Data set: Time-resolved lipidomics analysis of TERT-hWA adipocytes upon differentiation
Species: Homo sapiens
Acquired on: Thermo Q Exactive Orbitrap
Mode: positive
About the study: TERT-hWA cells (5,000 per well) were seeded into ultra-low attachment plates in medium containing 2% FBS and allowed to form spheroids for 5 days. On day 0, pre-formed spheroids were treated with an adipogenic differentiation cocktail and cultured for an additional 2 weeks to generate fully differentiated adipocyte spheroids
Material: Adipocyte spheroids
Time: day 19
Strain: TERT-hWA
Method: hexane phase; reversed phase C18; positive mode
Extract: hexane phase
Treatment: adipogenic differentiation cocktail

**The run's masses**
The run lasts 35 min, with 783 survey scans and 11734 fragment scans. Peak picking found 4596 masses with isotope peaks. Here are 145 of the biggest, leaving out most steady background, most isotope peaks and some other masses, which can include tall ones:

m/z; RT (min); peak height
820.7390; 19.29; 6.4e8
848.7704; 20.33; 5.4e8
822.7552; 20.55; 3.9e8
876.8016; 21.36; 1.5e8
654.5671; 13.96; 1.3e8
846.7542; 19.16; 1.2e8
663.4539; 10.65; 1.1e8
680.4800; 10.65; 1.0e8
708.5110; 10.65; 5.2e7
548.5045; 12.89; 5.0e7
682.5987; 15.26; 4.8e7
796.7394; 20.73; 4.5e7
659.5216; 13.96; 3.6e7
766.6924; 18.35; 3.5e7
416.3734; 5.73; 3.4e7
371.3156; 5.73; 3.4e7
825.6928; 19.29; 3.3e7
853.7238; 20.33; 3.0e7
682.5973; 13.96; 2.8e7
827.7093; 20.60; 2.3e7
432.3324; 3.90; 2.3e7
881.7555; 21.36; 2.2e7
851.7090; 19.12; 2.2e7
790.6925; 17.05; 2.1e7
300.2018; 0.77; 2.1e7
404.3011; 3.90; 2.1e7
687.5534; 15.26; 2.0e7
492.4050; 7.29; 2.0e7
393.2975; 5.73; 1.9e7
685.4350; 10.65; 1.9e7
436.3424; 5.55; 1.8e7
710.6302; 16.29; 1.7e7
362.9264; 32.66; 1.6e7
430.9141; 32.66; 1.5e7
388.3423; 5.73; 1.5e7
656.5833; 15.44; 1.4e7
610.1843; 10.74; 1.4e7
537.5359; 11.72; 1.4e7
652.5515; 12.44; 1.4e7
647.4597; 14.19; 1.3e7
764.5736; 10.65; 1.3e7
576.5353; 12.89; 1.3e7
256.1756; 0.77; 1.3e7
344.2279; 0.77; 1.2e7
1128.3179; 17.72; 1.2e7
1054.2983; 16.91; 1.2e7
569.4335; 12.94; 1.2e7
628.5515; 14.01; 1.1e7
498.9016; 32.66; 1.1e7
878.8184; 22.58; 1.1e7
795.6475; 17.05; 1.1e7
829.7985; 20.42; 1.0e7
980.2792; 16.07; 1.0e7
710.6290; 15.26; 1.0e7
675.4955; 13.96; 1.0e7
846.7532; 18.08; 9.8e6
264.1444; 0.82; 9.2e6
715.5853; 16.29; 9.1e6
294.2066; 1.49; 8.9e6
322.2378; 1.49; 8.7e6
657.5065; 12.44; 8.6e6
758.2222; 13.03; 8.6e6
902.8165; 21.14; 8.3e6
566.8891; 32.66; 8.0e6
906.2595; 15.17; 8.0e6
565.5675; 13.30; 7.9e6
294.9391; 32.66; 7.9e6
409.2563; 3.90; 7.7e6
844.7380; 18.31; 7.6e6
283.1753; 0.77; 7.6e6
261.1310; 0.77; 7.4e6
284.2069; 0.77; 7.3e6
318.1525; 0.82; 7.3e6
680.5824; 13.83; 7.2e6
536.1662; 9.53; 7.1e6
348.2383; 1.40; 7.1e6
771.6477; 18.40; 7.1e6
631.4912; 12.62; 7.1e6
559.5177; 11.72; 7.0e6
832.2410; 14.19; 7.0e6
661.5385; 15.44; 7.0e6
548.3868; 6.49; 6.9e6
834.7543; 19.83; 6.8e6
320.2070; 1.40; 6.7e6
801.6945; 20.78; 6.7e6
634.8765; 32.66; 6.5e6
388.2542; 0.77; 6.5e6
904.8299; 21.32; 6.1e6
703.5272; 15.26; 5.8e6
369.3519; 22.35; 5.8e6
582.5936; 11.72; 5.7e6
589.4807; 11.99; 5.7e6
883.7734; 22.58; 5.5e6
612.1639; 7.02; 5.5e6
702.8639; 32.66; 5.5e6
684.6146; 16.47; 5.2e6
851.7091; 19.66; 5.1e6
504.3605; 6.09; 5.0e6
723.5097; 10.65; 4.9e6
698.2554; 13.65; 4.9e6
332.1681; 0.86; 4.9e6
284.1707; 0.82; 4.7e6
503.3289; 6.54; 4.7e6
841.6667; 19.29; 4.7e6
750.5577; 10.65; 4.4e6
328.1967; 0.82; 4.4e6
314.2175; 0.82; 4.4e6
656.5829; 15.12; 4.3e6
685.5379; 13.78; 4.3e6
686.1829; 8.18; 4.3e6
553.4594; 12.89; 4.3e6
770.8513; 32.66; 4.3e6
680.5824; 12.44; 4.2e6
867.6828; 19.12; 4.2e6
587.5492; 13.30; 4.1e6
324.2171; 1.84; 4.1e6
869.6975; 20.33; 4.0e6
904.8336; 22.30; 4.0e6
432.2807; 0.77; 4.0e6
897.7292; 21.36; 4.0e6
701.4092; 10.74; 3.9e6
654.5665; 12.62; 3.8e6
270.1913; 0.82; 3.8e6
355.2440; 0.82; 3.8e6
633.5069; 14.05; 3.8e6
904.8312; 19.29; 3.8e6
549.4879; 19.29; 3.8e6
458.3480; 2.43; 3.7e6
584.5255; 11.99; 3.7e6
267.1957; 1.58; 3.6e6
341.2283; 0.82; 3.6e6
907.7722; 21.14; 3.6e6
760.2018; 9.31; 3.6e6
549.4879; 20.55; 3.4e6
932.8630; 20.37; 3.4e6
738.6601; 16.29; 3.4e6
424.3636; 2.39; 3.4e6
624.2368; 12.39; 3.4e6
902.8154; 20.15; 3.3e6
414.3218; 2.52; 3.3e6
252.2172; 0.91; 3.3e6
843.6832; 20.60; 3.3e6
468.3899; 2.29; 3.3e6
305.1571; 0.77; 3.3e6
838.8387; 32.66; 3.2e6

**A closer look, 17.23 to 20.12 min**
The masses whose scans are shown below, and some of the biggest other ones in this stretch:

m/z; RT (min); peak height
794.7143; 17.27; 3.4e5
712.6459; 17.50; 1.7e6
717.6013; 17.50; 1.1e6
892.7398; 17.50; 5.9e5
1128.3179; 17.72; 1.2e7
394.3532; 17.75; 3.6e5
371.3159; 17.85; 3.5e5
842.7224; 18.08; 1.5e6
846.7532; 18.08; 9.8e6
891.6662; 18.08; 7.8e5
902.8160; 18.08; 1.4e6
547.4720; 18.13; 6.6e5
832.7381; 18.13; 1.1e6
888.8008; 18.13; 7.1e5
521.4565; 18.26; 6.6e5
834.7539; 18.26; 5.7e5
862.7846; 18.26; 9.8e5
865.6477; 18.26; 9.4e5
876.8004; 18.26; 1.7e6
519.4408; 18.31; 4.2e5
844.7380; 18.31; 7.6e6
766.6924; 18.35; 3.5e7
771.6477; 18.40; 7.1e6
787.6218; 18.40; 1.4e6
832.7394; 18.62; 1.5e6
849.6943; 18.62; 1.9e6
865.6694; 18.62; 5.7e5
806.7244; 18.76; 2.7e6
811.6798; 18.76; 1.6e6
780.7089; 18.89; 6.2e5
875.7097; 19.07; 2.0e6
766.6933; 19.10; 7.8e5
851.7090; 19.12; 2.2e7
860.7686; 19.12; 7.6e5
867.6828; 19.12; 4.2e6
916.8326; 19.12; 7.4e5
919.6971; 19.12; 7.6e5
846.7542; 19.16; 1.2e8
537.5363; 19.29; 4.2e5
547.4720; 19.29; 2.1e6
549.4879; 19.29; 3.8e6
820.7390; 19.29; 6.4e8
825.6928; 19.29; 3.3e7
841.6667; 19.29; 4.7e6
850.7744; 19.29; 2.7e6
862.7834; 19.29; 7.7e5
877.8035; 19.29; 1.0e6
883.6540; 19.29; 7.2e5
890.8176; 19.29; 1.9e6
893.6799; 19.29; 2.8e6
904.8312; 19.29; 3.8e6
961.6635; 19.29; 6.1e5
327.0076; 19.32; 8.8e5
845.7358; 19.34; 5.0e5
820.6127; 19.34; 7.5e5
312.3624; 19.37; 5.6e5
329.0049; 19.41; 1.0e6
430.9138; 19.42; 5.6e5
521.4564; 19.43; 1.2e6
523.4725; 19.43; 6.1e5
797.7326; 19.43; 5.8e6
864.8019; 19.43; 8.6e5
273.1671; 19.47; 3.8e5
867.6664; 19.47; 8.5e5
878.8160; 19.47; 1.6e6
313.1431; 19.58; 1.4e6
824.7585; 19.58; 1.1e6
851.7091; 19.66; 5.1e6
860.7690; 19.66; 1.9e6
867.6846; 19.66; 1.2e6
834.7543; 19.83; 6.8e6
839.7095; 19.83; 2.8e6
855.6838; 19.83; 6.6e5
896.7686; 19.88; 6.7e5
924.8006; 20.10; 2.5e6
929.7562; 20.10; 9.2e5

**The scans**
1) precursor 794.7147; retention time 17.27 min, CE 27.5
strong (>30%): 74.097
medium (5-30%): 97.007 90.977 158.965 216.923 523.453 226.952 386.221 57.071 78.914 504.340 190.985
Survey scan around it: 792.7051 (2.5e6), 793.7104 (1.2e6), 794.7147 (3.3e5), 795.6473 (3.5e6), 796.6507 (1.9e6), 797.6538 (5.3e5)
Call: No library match. Formula: undetermined. By mass alone: 74.097 C4H12N+, 57.071 C4H9+.

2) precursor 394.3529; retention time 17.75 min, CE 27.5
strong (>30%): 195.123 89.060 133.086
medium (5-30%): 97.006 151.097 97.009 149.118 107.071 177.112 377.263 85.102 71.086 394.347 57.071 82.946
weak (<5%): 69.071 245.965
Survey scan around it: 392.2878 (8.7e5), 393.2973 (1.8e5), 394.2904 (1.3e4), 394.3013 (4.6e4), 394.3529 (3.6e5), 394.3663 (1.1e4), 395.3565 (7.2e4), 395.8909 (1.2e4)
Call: Likely formula C21H44O5 ([M+NH4]+, ion C21H48NO5+). Estimated probability 0.94. Likely class: Organooxygen compounds.
Peak assignments: 57.071 C4H9+; 69.071 C5H9+; 71.086 C5H11+; 85.102 C6H13+; 107.071 C4H11O3+; 149.118 C7H17O3+; 151.097 C6H15O4+; 195.123 C8H19O5+ loss of C13H29N
Possible structures for C21H44O5 [M+NH4]+ (probability): 2-[2-[2-(2-tridecoxyethoxy)ethoxy]ethoxy]ethanol, CCCCCCCCCCCCCOCCOCCOCCOCCO, p=0.13; 2-[2-[2-(2-tridecan-7-yloxyethoxy)ethoxy]ethoxy]ethanol, CCCCCCC(CCCCCC)OCCOCCOCCOCCO, p=0.06; CCCCCCCCCCCC(C)OCCOCCOCCOCCO (in silico), p=0.04; none of these, p=0.77

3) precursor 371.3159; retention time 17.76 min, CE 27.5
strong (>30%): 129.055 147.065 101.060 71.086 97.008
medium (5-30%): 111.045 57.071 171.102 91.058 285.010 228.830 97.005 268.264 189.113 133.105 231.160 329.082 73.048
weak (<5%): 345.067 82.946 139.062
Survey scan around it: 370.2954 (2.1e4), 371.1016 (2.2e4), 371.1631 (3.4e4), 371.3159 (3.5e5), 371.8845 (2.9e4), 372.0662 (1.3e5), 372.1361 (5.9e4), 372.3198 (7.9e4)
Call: Level 3: C22H42O4 | [M+H]+ | Di(2-ethylhexyl) adipate or isomer | CCCCC(CC)COC(=O)CCCCC(=O)OCC(CC)CCCC. Compound class: Lipids and lipid-like molecules / Fatty Acyls.
Peak assignments: 57.071 C4H9+; 71.086 C5H11+; 101.060 C5H9O2+; 111.045 C6H7O2+; 129.055 C6H9O3+; 147.065 C6H11O4+

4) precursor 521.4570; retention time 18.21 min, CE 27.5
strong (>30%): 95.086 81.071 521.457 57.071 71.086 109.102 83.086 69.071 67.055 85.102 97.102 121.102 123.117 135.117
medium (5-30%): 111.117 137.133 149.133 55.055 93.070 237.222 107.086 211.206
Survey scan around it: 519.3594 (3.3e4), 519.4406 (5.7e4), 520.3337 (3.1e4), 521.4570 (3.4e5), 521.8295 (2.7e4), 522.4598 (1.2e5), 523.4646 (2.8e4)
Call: The ion is C33H61O4+. Estimated probability 0.99. Likely class: Glycerolipids.
Peak assignments: 55.055 C4H7+; 57.071 C4H9+; 67.055 C5H7+; 69.071 C5H9+; 71.086 C5H11+; 81.071 C6H9+; 83.086 C6H11+; 85.102 C6H13+; 93.070 C7H9+; 95.086 C7H11+; 97.102 C7H13+; 107.086 C8H11+; 109.102 C8H13+; 111.117 C8H15+; 121.102 C9H13+; 123.117 C9H15+; 135.117 C10H15+; 137.133 C10H17+; 149.133 C11H17+; 211.206 C14H27O+; 237.222 C16H29O+; 521.457 C33H61O4+ precursor

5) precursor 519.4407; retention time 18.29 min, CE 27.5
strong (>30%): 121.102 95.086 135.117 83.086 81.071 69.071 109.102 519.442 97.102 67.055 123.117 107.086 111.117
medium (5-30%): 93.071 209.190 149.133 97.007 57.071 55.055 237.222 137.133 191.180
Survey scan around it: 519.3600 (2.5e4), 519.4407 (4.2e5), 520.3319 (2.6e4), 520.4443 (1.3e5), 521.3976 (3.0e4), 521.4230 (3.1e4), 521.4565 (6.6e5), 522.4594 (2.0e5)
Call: Likely formula C33H60O5 ([M+H-H2O]+, ion C33H59O4+). Estimated probability 0.93. Likely class: Glycerolipids.
Peak assignments: 55.055 C4H7+; 57.071 C4H9+; 67.055 C5H7+; 69.071 C5H9+; 81.071 C6H9+; 83.086 C6H11+; 93.071 C7H9+; 95.086 C7H11+; 97.102 C7H13+; 107.086 C8H11+; 109.102 C8H13+; 111.117 C8H15+; 121.102 C9H13+; 123.117 C9H15+; 135.117 C10H15+; 137.133 C10H17+; 149.133 C11H17+; 191.180 C14H23+; 209.190 C14H25O+; 237.222 C16H29O+; 519.442 C33H59O4+ precursor

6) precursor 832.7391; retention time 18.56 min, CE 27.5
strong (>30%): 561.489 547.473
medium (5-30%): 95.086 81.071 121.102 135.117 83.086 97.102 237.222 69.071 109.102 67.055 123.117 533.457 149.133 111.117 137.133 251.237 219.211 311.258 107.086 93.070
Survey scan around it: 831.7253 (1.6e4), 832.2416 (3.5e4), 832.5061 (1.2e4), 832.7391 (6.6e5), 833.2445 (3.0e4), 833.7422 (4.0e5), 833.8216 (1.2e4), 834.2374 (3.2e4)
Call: [M+NH4]+ of TG 49:3, C52H94O6 (rule-based lipid annotation). Only the total of carbons and double bonds is known.
Peak assignments: 67.055 C5H7+; 69.071 C5H9+; 81.071 C6H9+; 83.086 C6H11+; 93.070 C7H9+; 95.086 C7H11+; 97.102 C7H13+; 107.086 C8H11+; 109.102 C8H13+; 111.117 C8H15+; 121.102 C9H13+; 123.117 C9H15+; 135.117 C10H15+; 137.133 C10H17+; 149.133 C11H17+; 219.211 C16H27+; 237.222 C16H29O+; 251.237 C17H31O+; 311.258 C19H35O3+; 533.457 C34H61O4+; 547.473 C35H63O4+; 561.489 C36H65O4+

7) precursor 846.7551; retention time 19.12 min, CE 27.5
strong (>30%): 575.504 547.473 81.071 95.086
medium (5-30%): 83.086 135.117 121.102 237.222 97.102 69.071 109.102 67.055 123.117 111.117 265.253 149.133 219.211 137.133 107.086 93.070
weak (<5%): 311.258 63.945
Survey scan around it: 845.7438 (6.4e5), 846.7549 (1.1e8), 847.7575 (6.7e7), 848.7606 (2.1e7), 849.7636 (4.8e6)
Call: Lipid: TG 50:3 (C53H96O6, [M+NH4]+).
Peak assignments: 67.055 C5H7+; 69.071 C5H9+; 81.071 C6H9+; 83.086 C6H11+; 93.070 C7H9+; 95.086 C7H11+; 97.102 C7H13+; 107.086 C8H11+; 109.102 C8H13+; 111.117 C8H15+; 121.102 C9H13+; 123.117 C9H15+; 135.117 C10H15+; 137.133 C10H17+; 149.133 C11H17+; 219.211 C16H27+; 237.222 C16H29O+; 265.253 C18H33O+; 311.258 C19H35O3+; 547.473 C35H63O4+; 575.504 C37H67O4+

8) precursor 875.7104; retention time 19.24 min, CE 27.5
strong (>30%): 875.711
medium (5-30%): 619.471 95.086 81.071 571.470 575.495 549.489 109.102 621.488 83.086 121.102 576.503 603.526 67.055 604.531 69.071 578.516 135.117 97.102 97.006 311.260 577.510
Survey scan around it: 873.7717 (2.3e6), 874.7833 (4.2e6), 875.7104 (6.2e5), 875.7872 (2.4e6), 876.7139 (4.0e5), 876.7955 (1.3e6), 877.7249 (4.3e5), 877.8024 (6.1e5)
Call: Likely formula C55H96O6 ([M+Na]+, ion C55H96NaO6+). Estimated probability 0.83. Likely class: Glycerolipids. A better scan would help confirm this. The spectrum may be mixed.
Peak assignments: 67.055 C5H7+; 69.071 C5H9+; 81.071 C6H9+; 83.086 C6H11+; 95.086 C7H11+; 97.102 C7H13+; 109.102 C8H13+; 121.102 C9H13+; 135.117 C10H15+; 311.260 C19H35O3+; 571.470 C35H64NaO4+; 619.471 C39H64NaO4+; 875.711 C55H96NaO6+ precursor

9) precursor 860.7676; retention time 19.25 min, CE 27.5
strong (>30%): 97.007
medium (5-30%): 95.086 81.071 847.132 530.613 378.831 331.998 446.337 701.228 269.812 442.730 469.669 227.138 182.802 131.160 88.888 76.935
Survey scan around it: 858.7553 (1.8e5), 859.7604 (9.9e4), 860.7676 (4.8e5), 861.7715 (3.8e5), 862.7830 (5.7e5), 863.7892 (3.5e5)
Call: Tentative composition C54H102NO6+. A better scan would help confirm this. Much of the strong signal is not assigned to this ion.

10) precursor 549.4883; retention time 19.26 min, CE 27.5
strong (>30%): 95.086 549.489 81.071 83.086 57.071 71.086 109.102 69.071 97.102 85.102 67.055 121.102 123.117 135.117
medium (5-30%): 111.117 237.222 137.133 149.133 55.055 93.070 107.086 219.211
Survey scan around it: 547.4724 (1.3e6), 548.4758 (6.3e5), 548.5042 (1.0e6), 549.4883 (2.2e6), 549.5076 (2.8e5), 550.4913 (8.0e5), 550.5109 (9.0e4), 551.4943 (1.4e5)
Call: The ion is C35H65O4+. Estimated probability 1.00. Likely class: Glycerolipids.
Peak assignments: 55.055 C4H7+; 57.071 C4H9+; 67.055 C5H7+; 69.071 C5H9+; 71.086 C5H11+; 81.071 C6H9+; 83.086 C6H11+; 85.102 C6H13+; 93.070 C7H9+; 95.086 C7H11+; 97.102 C7H13+; 107.086 C8H11+; 109.102 C8H13+; 111.117 C8H15+; 121.102 C9H13+; 123.117 C9H15+; 135.117 C10H15+; 137.133 C10H17+; 149.133 C11H17+; 219.211 C16H27+; 237.222 C16H29O+; 549.489 C35H65O4+ precursor

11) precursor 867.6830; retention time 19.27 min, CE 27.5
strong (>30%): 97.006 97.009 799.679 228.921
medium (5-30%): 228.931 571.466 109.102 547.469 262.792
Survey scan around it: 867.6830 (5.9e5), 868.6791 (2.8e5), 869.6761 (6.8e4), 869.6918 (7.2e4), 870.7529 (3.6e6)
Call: Appears at about the same time as scan 7, and the two masses fit one molecule, C53H96O6, as [M+NH4]+ there and [M+K]+ here. That would make the ion C53H96KO6+.

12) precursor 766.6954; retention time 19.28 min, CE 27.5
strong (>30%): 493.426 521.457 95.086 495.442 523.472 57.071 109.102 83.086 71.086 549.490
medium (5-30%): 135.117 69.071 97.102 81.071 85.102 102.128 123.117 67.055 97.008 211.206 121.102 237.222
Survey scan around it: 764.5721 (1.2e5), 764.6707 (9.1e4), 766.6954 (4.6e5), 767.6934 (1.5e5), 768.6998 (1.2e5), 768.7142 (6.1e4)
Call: Tentative composition C47H92NO6+. Estimated probability 0.80. Likely class: Glycerolipids.
Peak assignments: 57.071 C4H9+; 67.055 C5H7+; 69.071 C5H9+; 71.086 C5H11+; 81.071 C6H9+; 83.086 C6H11+; 85.102 C6H13+; 95.086 C7H11+; 97.102 C7H13+; 109.102 C8H13+; 121.102 C9H13+; 123.117 C9H15+; 135.117 C10H15+; 211.206 C14H27O+; 237.222 C16H29O+; 493.426 C31H57O4+; 495.442 C31H59O4+; 521.457 C33H61O4+; 549.490 C35H65O4+

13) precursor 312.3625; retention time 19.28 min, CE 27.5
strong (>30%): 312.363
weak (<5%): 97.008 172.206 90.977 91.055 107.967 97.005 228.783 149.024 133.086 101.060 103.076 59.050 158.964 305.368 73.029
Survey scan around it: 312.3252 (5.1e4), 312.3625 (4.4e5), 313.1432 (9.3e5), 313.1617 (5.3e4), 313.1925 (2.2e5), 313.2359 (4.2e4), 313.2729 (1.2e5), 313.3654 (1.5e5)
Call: Tentative composition C21H46N+. A better scan would help confirm this.

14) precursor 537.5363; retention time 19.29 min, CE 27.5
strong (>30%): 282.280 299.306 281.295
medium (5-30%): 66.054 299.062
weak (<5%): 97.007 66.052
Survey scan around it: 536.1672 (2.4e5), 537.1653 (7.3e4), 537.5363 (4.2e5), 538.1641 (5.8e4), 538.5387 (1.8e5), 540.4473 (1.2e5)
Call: Tentative composition C34H69N2O2+. The call may need more than this one scan. Estimated probability 0.83.
Peak assignments: 281.295 C18H37N2+; 282.280 C18H36NO+; 299.306 C18H39N2O+
Possible structures for C34H68N2O2 [M+H]+ (probability): N-[2-(hexadecanoylamino)ethyl]hexadecanamide, CCCCCCCCCCCCCCCC(=O)NCCNC(=O)CCCCCCCCCCCCCCC, p=0.48; none of these, p=0.52

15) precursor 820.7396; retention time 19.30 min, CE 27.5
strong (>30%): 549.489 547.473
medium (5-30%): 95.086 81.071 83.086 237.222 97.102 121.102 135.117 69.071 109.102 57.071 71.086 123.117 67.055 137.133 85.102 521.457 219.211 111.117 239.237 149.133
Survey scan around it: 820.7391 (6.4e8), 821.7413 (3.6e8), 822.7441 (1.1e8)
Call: Level 3: TG 48:2 | C51H94O6 | [M+NH4]+.
Peak assignments: 57.071 C4H9+; 67.055 C5H7+; 69.071 C5H9+; 71.086 C5H11+; 81.071 C6H9+; 83.086 C6H11+; 85.102 C6H13+; 95.086 C7H11+; 97.102 C7H13+; 109.102 C8H13+; 111.117 C8H15+; 121.102 C9H13+; 123.117 C9H15+; 135.117 C10H15+; 137.133 C10H17+; 149.133 C11H17+; 219.211 C16H27+; 237.222 C16H29O+; 239.237 C16H31O+; 521.457 C33H61O4+; 547.473 C35H63O4+; 549.489 C35H65O4+

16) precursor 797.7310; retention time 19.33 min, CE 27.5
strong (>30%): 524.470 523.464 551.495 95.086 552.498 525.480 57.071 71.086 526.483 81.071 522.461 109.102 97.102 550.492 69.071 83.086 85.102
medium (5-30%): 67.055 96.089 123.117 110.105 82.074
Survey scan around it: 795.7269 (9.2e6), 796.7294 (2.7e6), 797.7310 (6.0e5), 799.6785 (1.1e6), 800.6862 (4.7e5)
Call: Tentative composition C48H97N2O6+. This ion alone may not settle the call.

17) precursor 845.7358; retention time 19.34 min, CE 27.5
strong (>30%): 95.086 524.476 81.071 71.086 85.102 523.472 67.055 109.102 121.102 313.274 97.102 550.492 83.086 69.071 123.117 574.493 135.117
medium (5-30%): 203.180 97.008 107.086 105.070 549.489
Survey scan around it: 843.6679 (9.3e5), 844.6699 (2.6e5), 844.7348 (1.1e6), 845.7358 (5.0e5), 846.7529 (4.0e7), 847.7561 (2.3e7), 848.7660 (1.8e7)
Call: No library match. Formula: undetermined. By mass alone: 135.117 C10H15+, 123.117 C9H15+, 121.102 C9H13+, 109.102 C8H13+, 107.086 C8H11+, 105.070 C8H9+, 97.102 C7H13+, 95.086 C7H11+, 85.102 C6H13+, 83.086 C6H11+, 81.071 C6H9+, 71.086 C5H11+, 69.071 C5H9+, 67.055 C5H7+.

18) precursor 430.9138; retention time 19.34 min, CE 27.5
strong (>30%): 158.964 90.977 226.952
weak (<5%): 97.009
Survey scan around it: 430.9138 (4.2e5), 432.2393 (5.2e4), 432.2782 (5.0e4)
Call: Likely salt cluster ion. Estimated probability 0.84.

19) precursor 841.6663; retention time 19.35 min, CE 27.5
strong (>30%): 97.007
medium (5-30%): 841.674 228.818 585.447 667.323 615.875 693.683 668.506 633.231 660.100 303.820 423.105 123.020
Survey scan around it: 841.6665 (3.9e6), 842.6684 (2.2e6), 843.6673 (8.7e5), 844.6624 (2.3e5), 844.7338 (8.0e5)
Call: Appears at about the same time as scan 15, and the two masses fit one molecule, C51H94O6, as [M+NH4]+ there and [M+K]+ here. So this ion is probably C51H94KO6+.

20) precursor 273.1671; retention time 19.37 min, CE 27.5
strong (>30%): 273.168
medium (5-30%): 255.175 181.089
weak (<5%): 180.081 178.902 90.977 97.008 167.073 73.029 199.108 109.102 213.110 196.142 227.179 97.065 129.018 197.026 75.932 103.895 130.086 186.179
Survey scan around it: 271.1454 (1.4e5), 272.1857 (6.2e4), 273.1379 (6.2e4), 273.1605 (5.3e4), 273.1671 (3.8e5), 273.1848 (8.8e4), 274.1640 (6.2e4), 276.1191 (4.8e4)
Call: The ion is C12H26NaO5+. This ion alone may not settle the call.

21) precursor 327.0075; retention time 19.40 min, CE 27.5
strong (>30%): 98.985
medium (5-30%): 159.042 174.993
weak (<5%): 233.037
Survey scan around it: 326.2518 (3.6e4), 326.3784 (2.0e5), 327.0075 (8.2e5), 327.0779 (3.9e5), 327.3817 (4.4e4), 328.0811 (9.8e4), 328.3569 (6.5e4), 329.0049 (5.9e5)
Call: Tentative composition C9H19Cl3O4P+.

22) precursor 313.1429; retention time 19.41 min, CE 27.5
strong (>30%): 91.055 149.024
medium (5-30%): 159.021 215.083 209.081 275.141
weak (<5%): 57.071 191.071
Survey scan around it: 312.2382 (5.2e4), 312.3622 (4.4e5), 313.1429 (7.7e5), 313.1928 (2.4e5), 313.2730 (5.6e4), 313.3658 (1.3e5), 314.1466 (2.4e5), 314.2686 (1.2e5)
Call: Likely Benzyl butyl phthalate, CCCCOC(=O)c1ccccc1C(=O)OCc1ccccc1 or a close isomer (C19H20O4, [M+H]+). Estimated probability 0.83. Likely class: Benzene and substituted derivatives.
Peak assignments: 57.071 C4H9+; 91.055 C7H7+; 149.024 C8H5O3+ loss of C11H16O; 191.071 C11H11O3+ loss of C8H10O; 209.081 C11H13O4+ loss of C8H8

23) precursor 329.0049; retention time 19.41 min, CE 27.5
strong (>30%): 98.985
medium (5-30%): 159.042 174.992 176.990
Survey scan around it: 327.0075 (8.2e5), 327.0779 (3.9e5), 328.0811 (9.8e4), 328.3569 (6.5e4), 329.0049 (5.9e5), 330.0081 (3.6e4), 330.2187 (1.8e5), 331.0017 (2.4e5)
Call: Tentative composition C9H19Cl3O4P+. What was isolated is the M+2 isotope of that ion.

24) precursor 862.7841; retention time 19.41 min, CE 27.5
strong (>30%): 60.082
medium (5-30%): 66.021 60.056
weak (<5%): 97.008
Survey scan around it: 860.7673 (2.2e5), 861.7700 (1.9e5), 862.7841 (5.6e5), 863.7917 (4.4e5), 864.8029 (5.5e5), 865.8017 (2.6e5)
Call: Tentative composition C54H104NO6+. A better scan would help confirm this. Estimated probability 0.82.

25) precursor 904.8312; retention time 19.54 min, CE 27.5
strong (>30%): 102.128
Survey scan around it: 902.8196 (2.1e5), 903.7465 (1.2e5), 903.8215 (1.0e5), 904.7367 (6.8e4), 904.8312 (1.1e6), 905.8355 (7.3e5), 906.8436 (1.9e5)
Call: Tentative composition C57H110NO6+. A better scan would help confirm this. Estimated probability 0.76.
Peak assignments: 102.128 C6H16N+

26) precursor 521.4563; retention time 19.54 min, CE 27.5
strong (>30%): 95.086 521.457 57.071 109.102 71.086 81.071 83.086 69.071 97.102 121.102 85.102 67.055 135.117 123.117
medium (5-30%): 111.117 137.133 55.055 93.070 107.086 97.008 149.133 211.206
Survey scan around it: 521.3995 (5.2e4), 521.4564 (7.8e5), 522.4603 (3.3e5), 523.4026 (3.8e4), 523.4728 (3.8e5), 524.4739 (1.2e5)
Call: The ion is C33H61O4+. Estimated probability 0.99. Likely class: Glycerolipids.
Peak assignments: 55.055 C4H7+; 57.071 C4H9+; 67.055 C5H7+; 69.071 C5H9+; 71.086 C5H11+; 81.071 C6H9+; 83.086 C6H11+; 85.102 C6H13+; 93.070 C7H9+; 95.086 C7H11+; 97.102 C7H13+; 107.086 C8H11+; 109.102 C8H13+; 111.117 C8H15+; 121.102 C9H13+; 123.117 C9H15+; 135.117 C10H15+; 137.133 C10H17+; 149.133 C11H17+; 211.206 C14H27O+; 521.457 C33H61O4+ precursor

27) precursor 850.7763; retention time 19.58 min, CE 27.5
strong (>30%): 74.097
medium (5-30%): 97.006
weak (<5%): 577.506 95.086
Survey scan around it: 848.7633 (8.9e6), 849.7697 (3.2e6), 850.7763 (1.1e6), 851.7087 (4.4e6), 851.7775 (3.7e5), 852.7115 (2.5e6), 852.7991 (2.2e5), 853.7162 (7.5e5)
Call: Tentative composition C53H102NO6+. Estimated probability 0.87. Likely class: Glycerolipids. What was isolated is the M+2 isotope of that ion.

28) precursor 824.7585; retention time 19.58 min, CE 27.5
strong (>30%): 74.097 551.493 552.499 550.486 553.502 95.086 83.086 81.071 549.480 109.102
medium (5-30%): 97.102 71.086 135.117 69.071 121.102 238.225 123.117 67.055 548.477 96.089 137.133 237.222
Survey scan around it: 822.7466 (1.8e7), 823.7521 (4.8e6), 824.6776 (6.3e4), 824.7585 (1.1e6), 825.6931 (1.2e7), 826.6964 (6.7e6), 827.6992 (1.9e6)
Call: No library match. Formula: undetermined. By mass alone: 137.133 C10H17+, 135.117 C10H15+, 123.117 C9H15+, 121.102 C9H13+, 109.102 C8H13+, 97.102 C7H13+, 95.086 C7H11+, 83.086 C6H11+, 81.071 C6H9+, 74.097 C4H12N+, 71.086 C5H11+, 69.071 C5H9+, 67.055 C5H7+.

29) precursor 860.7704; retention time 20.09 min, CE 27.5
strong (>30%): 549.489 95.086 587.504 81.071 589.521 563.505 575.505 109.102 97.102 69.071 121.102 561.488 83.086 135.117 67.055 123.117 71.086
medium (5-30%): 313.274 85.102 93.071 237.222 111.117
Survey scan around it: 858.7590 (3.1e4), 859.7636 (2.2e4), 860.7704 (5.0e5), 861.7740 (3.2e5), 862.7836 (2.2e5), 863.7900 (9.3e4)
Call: [M+NH4]+ of TG 51:3, C54H98O6 (rule-based lipid annotation).
Peak assignments: 67.055 C5H7+; 69.071 C5H9+; 71.086 C5H11+; 81.071 C6H9+; 83.086 C6H11+; 85.102 C6H13+; 93.071 C7H9+; 95.086 C7H11+; 97.102 C7H13+; 109.102 C8H13+; 111.117 C8H15+; 121.102 C9H13+; 123.117 C9H15+; 135.117 C10H15+; 237.222 C16H29O+; 313.274 C19H37O3+; 549.489 C35H65O4+; 561.488 C36H65O4+; 563.505 C36H67O4+; 575.505 C37H67O4+; 587.504 C38H67O4+; 589.521 C38H69O4+

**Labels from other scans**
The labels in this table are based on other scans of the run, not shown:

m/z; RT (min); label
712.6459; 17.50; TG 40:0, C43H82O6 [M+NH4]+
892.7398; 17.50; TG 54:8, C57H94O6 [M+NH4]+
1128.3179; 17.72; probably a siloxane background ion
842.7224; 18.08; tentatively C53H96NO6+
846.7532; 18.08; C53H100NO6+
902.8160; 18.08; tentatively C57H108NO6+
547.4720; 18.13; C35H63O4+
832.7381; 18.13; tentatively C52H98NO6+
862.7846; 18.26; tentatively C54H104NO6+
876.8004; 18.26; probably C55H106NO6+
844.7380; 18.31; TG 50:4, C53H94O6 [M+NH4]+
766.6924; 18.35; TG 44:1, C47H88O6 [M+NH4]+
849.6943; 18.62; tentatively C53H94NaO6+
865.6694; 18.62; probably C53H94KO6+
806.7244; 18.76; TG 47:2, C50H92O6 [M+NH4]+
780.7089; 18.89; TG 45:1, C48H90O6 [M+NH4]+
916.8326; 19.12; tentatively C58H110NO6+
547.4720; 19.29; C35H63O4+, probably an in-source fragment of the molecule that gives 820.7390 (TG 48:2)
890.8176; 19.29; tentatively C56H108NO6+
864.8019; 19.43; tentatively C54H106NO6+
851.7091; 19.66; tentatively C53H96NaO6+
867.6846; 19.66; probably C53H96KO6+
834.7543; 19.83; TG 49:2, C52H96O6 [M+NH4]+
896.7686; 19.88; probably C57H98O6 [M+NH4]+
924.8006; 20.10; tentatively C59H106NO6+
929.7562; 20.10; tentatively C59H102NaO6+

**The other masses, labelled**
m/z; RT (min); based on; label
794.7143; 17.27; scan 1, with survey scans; probably an isotope peak of 793.7095
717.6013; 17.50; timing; probably [M+Na]+ of the molecule that gives 712.6459 (TG 40:0)
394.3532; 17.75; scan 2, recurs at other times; probably C21H44O5 [M+NH4]+ (perhaps background, or a peak's tail)
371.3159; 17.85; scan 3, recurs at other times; tentatively Di(2-ethylhexyl) adipate or an isomer, C22H42O4 [M+H]+, usually a lab contaminant (perhaps background, or a peak's tail)
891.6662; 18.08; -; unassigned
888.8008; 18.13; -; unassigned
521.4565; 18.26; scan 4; C33H61O4+
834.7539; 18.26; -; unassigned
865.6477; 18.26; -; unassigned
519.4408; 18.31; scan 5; probably C33H60O5 [M+H-H2O]+
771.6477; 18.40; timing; probably [M+Na]+ of the molecule that gives 766.6924 (TG 44:1)
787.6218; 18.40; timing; probably [M+K]+ of the molecule that gives 766.6924 (TG 44:1)
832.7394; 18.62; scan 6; TG 49:3, C52H94O6 [M+NH4]+
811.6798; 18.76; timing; probably [M+Na]+ of the molecule that gives 806.7244 (TG 47:2)
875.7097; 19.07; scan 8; probably C55H96O6 [M+Na]+ (the spectrum may be mixed)
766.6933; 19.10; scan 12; tentatively C47H92NO6+
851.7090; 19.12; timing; probably [M+Na]+ of the molecule that gives 846.7542 (TG 50:3)
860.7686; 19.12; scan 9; tentatively C54H102NO6+ (the spectrum may be mixed)
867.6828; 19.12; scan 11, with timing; probably [M+K]+ of the molecule that gives 846.7542 (TG 50:3)
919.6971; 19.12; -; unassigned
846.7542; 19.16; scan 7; TG 50:3, C53H96O6 [M+NH4]+
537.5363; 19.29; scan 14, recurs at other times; tentatively C34H69N2O2+ (perhaps background, or a peak's tail)
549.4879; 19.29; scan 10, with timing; C35H65O4+, probably an in-source fragment of the molecule that gives 820.7390 (TG 48:2)
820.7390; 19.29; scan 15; TG 48:2, C51H94O6 [M+NH4]+
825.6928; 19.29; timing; probably [M+Na]+ of the molecule that gives 820.7390 (TG 48:2)
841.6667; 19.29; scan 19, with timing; probably [M+K]+ of the molecule that gives 820.7390 (TG 48:2)
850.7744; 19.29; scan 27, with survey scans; probably an isotope peak of 846.7542
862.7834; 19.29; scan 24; tentatively C54H104NO6+
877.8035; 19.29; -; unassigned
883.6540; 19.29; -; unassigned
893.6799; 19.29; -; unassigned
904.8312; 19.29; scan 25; tentatively C57H110NO6+
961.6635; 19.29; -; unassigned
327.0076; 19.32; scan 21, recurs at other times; tentatively C9H19Cl3O4P+ (perhaps background, or a peak's tail)
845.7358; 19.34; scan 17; unassigned
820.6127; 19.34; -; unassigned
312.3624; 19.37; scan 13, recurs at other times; tentatively C21H46N+ (perhaps background, or a peak's tail)
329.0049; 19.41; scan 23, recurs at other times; perhaps an isotope peak of C9H19Cl3O4P+ (perhaps background, or a peak's tail)
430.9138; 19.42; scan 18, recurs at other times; probably a salt cluster ion (perhaps background, or a peak's tail)
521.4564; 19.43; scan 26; C33H61O4+
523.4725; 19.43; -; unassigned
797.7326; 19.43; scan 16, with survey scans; probably an isotope peak of 794.7238, and not the ion that its scan alone suggests
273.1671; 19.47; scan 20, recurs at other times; probably C12H26NaO5+ (perhaps background, or a peak's tail)
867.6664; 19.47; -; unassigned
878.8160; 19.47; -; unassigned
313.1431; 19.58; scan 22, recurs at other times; likely Benzyl butyl phthalate or an isomer, C19H20O4 [M+H]+, usually a lab contaminant (perhaps background, or a peak's tail)
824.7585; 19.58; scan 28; unassigned
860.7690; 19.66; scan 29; TG 51:3, C54H98O6 [M+NH4]+
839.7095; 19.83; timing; probably [M+Na]+ of the molecule that gives 834.7543 (TG 49:2)
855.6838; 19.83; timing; probably [M+K]+ of the molecule that gives 834.7543 (TG 49:2)

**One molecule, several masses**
- At 17.50 min, 2 masses probably come from one molecule, TG 40:0 (C43H82O6): 712.6459 [M+NH4]+ and 717.6013 [M+Na]+.
- At 18.35 min, 3 masses probably come from one molecule, TG 44:1 (C47H88O6): 766.6924 [M+NH4]+, 771.6477 [M+Na]+ and 787.6218 [M+K]+.
- At 18.76 min, 2 masses probably come from one molecule, TG 47:2 (C50H92O6): 806.7244 [M+NH4]+ and 811.6798 [M+Na]+.
- At 19.16 min, 3 masses probably come from one molecule, TG 50:3 (C53H96O6): 846.7542 [M+NH4]+, 851.7090 [M+Na]+ and 867.6828 [M+K]+.
- At 19.29 min, 5 masses probably come from one molecule, TG 48:2 (C51H94O6): 820.7390 [M+NH4]+, 825.6928 [M+Na]+, 841.6667 [M+K]+, 547.4720 fragment and 549.4879 fragment.
- At 19.83 min, 3 masses probably come from one molecule, TG 49:2 (C52H96O6): 834.7543 [M+NH4]+, 839.7095 [M+Na]+ and 855.6838 [M+K]+.